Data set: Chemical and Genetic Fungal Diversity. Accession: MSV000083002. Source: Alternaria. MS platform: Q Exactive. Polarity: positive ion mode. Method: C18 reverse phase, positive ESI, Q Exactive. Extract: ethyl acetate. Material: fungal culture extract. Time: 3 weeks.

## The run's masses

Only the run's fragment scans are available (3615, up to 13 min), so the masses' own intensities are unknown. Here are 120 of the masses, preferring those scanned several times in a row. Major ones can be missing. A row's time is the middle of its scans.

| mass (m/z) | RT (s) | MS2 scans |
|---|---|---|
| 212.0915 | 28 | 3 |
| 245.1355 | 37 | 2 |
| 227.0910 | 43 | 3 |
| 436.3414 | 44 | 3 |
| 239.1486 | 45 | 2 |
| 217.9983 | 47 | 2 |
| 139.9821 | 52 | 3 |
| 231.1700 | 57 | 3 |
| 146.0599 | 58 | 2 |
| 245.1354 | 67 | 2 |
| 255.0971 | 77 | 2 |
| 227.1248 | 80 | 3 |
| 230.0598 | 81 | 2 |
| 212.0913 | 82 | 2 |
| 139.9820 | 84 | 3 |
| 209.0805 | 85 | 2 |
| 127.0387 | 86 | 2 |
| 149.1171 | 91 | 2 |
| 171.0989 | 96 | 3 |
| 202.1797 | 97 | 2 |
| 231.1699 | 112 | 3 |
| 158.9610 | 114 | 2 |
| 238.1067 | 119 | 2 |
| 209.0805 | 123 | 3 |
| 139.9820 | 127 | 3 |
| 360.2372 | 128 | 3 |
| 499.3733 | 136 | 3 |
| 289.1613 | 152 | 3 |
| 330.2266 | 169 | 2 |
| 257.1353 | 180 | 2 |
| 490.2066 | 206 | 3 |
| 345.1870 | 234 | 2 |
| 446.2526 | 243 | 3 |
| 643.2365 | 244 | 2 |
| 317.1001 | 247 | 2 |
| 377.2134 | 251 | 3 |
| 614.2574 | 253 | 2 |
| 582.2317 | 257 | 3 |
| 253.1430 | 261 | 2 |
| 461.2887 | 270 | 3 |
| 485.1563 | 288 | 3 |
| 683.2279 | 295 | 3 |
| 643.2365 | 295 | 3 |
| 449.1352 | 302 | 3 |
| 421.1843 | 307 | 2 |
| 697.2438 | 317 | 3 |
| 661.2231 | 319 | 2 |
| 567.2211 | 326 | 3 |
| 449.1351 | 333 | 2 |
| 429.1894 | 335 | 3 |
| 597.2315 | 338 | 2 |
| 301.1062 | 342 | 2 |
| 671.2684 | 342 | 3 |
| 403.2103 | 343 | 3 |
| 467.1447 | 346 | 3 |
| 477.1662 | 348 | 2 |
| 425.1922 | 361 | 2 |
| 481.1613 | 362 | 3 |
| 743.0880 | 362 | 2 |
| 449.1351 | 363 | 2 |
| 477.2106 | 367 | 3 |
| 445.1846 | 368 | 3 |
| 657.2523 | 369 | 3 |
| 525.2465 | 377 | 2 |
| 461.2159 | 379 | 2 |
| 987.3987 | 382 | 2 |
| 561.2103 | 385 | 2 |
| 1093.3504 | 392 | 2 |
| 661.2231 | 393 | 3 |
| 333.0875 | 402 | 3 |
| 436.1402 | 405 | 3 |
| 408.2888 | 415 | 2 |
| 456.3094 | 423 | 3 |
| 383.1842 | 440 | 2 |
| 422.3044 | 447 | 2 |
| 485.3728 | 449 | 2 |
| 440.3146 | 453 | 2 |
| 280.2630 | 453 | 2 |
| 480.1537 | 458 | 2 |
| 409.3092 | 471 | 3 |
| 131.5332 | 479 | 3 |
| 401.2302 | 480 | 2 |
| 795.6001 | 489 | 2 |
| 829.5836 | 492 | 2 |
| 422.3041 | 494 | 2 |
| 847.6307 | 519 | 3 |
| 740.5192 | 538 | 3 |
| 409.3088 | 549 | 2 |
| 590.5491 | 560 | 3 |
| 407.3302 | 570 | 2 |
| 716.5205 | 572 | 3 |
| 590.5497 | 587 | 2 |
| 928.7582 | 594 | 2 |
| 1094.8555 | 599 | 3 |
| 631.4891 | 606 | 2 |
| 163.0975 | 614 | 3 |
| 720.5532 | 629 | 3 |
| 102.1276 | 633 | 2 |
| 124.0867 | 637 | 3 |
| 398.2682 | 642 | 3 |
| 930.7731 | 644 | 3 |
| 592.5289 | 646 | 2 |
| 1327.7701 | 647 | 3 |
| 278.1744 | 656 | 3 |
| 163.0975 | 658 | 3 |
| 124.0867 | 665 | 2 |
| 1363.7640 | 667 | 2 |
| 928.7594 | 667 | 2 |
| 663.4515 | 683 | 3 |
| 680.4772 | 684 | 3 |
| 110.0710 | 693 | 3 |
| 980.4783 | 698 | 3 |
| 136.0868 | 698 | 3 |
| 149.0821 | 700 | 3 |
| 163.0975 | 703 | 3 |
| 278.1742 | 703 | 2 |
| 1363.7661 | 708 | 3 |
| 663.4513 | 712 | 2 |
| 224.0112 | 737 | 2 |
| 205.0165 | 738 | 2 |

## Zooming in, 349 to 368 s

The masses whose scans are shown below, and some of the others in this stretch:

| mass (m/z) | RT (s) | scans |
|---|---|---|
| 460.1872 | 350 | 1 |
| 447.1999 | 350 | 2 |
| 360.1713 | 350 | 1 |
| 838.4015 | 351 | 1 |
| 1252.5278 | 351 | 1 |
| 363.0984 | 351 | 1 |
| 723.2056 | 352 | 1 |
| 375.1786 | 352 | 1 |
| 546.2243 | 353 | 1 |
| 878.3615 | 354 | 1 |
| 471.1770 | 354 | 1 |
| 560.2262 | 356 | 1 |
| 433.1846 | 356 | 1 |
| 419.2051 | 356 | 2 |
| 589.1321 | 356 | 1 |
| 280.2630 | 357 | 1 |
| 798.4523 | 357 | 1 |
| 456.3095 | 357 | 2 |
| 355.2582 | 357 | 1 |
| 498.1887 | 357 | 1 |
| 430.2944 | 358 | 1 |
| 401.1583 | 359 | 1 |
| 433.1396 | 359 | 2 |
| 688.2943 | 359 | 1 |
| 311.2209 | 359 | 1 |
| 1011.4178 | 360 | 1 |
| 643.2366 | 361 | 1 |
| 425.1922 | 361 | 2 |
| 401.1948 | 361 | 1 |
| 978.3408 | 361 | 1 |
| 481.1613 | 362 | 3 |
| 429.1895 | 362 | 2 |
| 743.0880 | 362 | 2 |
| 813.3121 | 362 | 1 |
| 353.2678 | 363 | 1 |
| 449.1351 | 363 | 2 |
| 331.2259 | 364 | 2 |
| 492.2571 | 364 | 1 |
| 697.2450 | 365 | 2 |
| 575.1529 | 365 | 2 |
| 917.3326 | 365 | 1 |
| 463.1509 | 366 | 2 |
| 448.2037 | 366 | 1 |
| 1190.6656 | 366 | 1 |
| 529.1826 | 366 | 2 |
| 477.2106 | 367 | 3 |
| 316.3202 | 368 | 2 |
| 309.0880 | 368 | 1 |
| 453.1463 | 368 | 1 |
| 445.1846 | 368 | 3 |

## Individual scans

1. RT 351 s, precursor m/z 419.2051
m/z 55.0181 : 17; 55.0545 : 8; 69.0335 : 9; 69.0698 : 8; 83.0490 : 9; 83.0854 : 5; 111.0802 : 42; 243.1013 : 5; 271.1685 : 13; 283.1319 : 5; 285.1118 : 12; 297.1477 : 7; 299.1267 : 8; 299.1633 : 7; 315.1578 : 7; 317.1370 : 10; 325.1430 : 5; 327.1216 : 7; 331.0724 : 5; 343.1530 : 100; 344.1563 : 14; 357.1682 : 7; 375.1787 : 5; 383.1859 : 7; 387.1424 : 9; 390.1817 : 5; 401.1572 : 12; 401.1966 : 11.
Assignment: Ion C23H31O7+, likely [M+H]+ of C23H30O7; structure open. Estimated probability 0.85.

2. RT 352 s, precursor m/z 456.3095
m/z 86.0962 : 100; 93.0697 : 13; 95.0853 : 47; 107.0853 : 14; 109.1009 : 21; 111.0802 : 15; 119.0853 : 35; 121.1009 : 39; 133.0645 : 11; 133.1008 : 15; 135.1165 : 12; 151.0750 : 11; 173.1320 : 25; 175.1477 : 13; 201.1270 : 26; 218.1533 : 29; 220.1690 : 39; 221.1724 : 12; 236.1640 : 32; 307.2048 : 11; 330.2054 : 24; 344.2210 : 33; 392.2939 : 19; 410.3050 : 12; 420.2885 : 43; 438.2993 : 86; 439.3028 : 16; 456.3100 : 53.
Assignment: The ion is C28H42NO4+. Estimated probability 1.00.

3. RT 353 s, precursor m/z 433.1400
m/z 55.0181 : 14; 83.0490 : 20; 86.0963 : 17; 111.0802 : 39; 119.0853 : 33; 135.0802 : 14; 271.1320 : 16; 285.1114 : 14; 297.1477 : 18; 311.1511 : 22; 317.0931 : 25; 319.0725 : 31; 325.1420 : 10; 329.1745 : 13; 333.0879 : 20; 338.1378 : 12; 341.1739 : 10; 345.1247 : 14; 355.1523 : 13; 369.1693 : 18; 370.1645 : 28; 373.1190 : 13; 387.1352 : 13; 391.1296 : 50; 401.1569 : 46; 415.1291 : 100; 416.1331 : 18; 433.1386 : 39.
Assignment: Formula only (level 4): C22H25O7P, [M+H]+.

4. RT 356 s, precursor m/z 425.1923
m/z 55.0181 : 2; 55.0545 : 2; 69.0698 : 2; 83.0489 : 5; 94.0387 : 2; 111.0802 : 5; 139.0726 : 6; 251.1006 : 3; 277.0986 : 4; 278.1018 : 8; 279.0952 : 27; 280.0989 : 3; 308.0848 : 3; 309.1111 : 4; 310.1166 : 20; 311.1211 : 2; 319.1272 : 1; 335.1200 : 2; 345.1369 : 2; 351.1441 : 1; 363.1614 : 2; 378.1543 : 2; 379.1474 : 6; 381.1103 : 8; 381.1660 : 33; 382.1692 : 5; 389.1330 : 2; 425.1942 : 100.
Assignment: Ion C23H30NaO6+, likely [M+Na]+ of C23H30O6; structure open. Estimated probability 0.97.

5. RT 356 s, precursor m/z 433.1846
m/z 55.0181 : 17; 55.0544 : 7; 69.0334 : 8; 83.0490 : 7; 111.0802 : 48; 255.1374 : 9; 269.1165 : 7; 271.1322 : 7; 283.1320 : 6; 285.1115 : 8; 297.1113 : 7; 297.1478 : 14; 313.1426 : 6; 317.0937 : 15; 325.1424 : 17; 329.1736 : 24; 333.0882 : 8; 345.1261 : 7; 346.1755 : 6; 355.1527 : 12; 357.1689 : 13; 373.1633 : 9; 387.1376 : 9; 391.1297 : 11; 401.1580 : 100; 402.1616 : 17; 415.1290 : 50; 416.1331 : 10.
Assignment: Ion C23H29O8+, likely [M+H]+ of C23H28O8; structure open. Estimated probability 0.93.

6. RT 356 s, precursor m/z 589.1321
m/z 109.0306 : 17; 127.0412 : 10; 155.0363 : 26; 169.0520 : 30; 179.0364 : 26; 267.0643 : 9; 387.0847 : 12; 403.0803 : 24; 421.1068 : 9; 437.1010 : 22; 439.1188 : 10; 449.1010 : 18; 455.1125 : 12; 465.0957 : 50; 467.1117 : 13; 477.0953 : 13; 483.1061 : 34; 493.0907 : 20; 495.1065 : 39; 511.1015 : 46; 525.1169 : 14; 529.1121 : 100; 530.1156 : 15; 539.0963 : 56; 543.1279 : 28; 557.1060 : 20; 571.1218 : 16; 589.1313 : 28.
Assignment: Ion C31H25O12+, likely [M+H]+ of C31H24O12; structure open. Estimated probability 0.94.
Possible structures for C31H24O12 [M+H]+ (probability):
- COC(=O)C12Oc3cc4c(c(O)c3C(O)=C1C(=O)CCC2O)C1C=CC2(C4)C(=O)c3cc(C)cc(O)c3C(=O)C2(O)C1=O (0.07)
- COC(=O)C12Oc3c(c(O)cc4c3C3C=CC5(C4)C(=O)c4cc(C)cc(O)c4C(=O)C5(O)C3=O)C(O)=C1C(=O)CCC2O (0.07)
- Chaetomanone, COC(=O)C1(C2CCC(=O)O2)CC(=O)c2c(cc3c(c2O)C2C=CC4(C3)C(=O)c3cc(C)cc(O)c3C(=O)C4(O)C2=O)O1 (0.05)
- other (0.81)

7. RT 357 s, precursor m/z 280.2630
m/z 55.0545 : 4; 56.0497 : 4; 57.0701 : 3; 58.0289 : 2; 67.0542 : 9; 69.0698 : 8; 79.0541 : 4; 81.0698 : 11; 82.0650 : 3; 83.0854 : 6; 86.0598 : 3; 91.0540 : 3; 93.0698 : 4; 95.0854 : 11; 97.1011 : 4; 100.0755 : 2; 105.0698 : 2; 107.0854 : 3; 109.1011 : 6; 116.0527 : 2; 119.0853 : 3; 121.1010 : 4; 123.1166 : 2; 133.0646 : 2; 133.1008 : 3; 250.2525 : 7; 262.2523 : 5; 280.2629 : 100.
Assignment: The ion is C18H34NO+. Estimated probability 0.99.

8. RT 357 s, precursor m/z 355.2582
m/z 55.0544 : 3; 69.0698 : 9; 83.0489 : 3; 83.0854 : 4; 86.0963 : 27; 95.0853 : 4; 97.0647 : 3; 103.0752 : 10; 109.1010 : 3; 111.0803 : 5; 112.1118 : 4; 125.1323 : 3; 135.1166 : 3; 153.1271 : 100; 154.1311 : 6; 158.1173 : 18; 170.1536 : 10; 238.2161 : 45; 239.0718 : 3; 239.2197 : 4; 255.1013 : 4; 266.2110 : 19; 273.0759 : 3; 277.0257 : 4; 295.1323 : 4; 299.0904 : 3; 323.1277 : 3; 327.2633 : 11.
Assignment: Ion C19H35N2O4+, likely [M+H]+ of C19H34N2O4; structure open. Estimated probability 0.77.

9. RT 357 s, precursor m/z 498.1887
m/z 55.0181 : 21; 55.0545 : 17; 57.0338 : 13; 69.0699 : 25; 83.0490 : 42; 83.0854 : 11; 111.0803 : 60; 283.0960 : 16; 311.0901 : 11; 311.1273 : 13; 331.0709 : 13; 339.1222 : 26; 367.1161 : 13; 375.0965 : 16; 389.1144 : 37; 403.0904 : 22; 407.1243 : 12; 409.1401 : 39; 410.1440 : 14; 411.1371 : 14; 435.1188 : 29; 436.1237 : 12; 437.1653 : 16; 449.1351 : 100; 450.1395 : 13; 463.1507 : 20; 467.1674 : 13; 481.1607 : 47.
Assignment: The ion is C24H33ClNO8+. Estimated probability 0.96.

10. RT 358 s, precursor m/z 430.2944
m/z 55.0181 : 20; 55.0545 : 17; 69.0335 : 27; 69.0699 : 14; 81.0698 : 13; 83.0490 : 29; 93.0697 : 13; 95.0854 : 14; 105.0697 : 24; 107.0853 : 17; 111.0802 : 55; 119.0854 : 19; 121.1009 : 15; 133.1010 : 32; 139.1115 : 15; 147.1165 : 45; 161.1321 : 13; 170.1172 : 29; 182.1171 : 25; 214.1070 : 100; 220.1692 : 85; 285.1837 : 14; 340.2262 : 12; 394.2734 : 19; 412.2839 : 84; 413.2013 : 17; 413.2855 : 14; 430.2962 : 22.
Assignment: The ion is C26H40NO4+. Estimated probability 1.00.

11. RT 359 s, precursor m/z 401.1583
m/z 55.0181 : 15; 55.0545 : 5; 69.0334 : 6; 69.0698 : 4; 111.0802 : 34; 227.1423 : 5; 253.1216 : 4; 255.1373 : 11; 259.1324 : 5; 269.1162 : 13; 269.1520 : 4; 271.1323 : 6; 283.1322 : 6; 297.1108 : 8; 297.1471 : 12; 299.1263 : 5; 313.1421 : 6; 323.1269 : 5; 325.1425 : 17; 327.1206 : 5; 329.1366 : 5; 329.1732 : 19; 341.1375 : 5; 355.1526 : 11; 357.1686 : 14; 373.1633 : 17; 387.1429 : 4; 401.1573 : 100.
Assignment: The ion is C22H25O7+. Estimated probability 0.99.

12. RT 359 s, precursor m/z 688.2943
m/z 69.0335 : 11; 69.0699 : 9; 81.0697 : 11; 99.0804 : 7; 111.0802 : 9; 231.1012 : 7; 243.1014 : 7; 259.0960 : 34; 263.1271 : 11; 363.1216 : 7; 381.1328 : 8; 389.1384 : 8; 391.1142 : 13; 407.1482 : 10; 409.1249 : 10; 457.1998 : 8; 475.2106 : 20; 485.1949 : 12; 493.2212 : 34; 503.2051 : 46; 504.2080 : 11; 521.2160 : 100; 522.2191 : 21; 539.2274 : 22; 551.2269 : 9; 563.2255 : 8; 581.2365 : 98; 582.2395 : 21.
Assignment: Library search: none. Formula: undetermined. Low-mass fragments fit 111.0802 C7H11O+, 99.0804 C6H11O+, 81.0697 C6H9+, 69.0699 C5H9+, 69.0335 C4H5O+.

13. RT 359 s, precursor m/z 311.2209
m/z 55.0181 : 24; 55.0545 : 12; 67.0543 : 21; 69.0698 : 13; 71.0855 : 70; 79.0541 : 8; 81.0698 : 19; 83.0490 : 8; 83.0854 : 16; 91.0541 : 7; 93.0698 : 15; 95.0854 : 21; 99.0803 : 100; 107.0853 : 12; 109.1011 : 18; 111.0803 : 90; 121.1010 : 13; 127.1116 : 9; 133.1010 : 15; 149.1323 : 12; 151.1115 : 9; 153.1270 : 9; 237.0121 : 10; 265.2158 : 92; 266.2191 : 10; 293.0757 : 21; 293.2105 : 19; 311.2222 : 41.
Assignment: The ion is C18H31O4+. Estimated probability 1.00.

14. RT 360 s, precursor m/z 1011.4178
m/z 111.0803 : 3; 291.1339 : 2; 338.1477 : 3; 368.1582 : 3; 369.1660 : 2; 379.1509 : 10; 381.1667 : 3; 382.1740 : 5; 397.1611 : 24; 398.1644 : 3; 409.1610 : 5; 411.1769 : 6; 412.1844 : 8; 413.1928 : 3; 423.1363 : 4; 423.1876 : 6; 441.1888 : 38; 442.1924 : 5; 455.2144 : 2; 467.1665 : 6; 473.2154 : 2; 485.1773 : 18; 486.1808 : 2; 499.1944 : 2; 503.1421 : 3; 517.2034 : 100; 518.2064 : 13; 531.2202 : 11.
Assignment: Ion formula probably C50H68NaO20+. Estimated probability 0.60.

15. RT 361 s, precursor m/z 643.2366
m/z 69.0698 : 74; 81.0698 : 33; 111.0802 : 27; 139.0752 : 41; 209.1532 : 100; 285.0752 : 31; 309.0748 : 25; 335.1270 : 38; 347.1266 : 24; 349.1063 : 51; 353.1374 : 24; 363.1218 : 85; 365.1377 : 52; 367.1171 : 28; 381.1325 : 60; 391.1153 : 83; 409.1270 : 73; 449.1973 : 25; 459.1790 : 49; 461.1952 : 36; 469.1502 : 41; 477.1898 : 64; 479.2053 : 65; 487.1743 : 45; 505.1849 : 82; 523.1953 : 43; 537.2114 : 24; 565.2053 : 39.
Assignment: Ion C33H39O13+, likely [M+H]+ of C33H38O13; structure open. Estimated probability 0.92.

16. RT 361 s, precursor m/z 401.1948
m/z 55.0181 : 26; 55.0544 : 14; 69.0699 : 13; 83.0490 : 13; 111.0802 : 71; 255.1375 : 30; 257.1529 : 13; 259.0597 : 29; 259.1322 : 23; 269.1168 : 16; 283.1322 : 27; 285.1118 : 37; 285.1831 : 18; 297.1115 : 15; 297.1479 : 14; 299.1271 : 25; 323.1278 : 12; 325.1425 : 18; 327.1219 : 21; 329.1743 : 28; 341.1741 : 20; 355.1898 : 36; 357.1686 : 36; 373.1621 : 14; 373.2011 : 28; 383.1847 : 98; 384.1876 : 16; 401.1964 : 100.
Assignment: The ion is C23H29O6+. Estimated probability 1.00.

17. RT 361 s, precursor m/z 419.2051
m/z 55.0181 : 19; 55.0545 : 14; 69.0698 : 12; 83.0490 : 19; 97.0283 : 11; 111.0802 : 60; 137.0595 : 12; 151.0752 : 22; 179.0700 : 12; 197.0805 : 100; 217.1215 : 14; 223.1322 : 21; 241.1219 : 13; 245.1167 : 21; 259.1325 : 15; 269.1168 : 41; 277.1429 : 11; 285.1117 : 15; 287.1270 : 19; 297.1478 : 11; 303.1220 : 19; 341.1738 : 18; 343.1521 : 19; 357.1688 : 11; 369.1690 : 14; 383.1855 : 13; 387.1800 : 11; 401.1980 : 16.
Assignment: The ion is C23H31O7+. Estimated probability 0.99.

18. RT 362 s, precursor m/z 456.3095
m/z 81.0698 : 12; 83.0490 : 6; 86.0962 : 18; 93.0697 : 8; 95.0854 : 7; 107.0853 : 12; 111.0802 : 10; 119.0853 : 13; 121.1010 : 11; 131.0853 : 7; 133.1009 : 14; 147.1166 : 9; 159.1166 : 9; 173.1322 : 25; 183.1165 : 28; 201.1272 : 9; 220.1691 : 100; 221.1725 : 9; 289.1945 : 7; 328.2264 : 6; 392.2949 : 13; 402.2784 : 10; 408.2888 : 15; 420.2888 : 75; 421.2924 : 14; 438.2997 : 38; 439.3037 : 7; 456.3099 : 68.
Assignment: The ion is C28H42NO4+. Estimated probability 1.00.

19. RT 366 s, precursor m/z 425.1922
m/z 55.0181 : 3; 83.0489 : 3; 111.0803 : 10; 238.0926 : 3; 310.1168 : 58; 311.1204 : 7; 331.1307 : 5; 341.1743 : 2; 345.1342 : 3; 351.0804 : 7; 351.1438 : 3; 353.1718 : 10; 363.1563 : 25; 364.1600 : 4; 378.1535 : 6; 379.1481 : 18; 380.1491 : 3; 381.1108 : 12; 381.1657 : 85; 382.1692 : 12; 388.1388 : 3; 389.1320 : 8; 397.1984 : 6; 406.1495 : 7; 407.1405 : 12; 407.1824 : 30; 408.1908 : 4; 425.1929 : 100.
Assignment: Ion C23H30NaO6+, likely [M+Na]+ of C23H30O6; structure open. This scan alone may not settle the call. Estimated probability 0.72.

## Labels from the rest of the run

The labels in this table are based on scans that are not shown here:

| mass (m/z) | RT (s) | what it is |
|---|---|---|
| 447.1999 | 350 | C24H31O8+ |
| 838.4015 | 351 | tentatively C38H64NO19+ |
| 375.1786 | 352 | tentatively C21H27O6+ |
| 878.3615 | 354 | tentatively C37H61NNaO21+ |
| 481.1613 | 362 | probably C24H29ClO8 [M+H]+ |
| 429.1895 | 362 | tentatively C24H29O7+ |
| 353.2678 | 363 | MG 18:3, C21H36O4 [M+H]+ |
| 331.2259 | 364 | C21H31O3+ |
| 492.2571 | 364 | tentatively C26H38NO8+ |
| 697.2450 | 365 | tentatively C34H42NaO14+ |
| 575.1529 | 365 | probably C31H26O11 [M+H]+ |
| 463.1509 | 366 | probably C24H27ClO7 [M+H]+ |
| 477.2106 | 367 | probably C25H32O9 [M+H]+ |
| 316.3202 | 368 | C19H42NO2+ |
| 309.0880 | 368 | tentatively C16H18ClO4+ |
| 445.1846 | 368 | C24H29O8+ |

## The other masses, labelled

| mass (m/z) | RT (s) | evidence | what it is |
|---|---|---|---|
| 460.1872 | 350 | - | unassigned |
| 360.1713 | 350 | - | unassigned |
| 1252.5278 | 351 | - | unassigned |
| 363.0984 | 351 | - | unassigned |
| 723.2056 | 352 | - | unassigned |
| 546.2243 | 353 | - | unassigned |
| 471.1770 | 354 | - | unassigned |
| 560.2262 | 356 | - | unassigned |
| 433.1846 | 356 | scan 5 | probably C23H28O8 [M+H]+ |
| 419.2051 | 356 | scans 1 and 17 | probably C23H30O7 [M+H]+ |
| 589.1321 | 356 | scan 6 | probably C31H24O12 [M+H]+ |
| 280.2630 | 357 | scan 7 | C18H34NO+ |
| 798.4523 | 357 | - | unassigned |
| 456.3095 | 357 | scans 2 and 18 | C28H42NO4+ |
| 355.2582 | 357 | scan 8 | probably C19H34N2O4 [M+H]+ |
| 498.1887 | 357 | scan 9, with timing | probably [M+NH4]+ of the molecule that gives 481.1613 (C24H29ClO8) |
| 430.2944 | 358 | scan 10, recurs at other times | C26H40NO4+ (perhaps background, or a peak's tail) |
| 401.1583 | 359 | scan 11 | C22H25O7+ |
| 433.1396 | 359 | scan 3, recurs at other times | probably C22H25O7P [M+H]+ (perhaps background, or a peak's tail) |
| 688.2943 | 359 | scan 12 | unassigned |
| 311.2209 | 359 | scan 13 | C18H31O4+ |
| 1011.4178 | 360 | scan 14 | tentatively C50H68NaO20+ |
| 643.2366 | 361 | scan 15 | probably C33H38O13 [M+H]+ |
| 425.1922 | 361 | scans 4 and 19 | probably C23H30O6 [M+Na]+ |
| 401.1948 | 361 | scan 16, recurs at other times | C23H29O6+ (perhaps background, or a peak's tail) |
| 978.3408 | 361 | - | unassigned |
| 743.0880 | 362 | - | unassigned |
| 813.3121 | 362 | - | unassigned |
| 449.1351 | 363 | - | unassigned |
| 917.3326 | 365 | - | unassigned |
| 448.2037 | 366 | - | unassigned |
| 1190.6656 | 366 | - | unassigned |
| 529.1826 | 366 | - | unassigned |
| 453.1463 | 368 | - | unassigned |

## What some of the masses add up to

- At 362 s, 2 masses probably come from one molecule, C24H29ClO8: 481.1613 [M+H]+ and 498.1887 [M+NH4]+.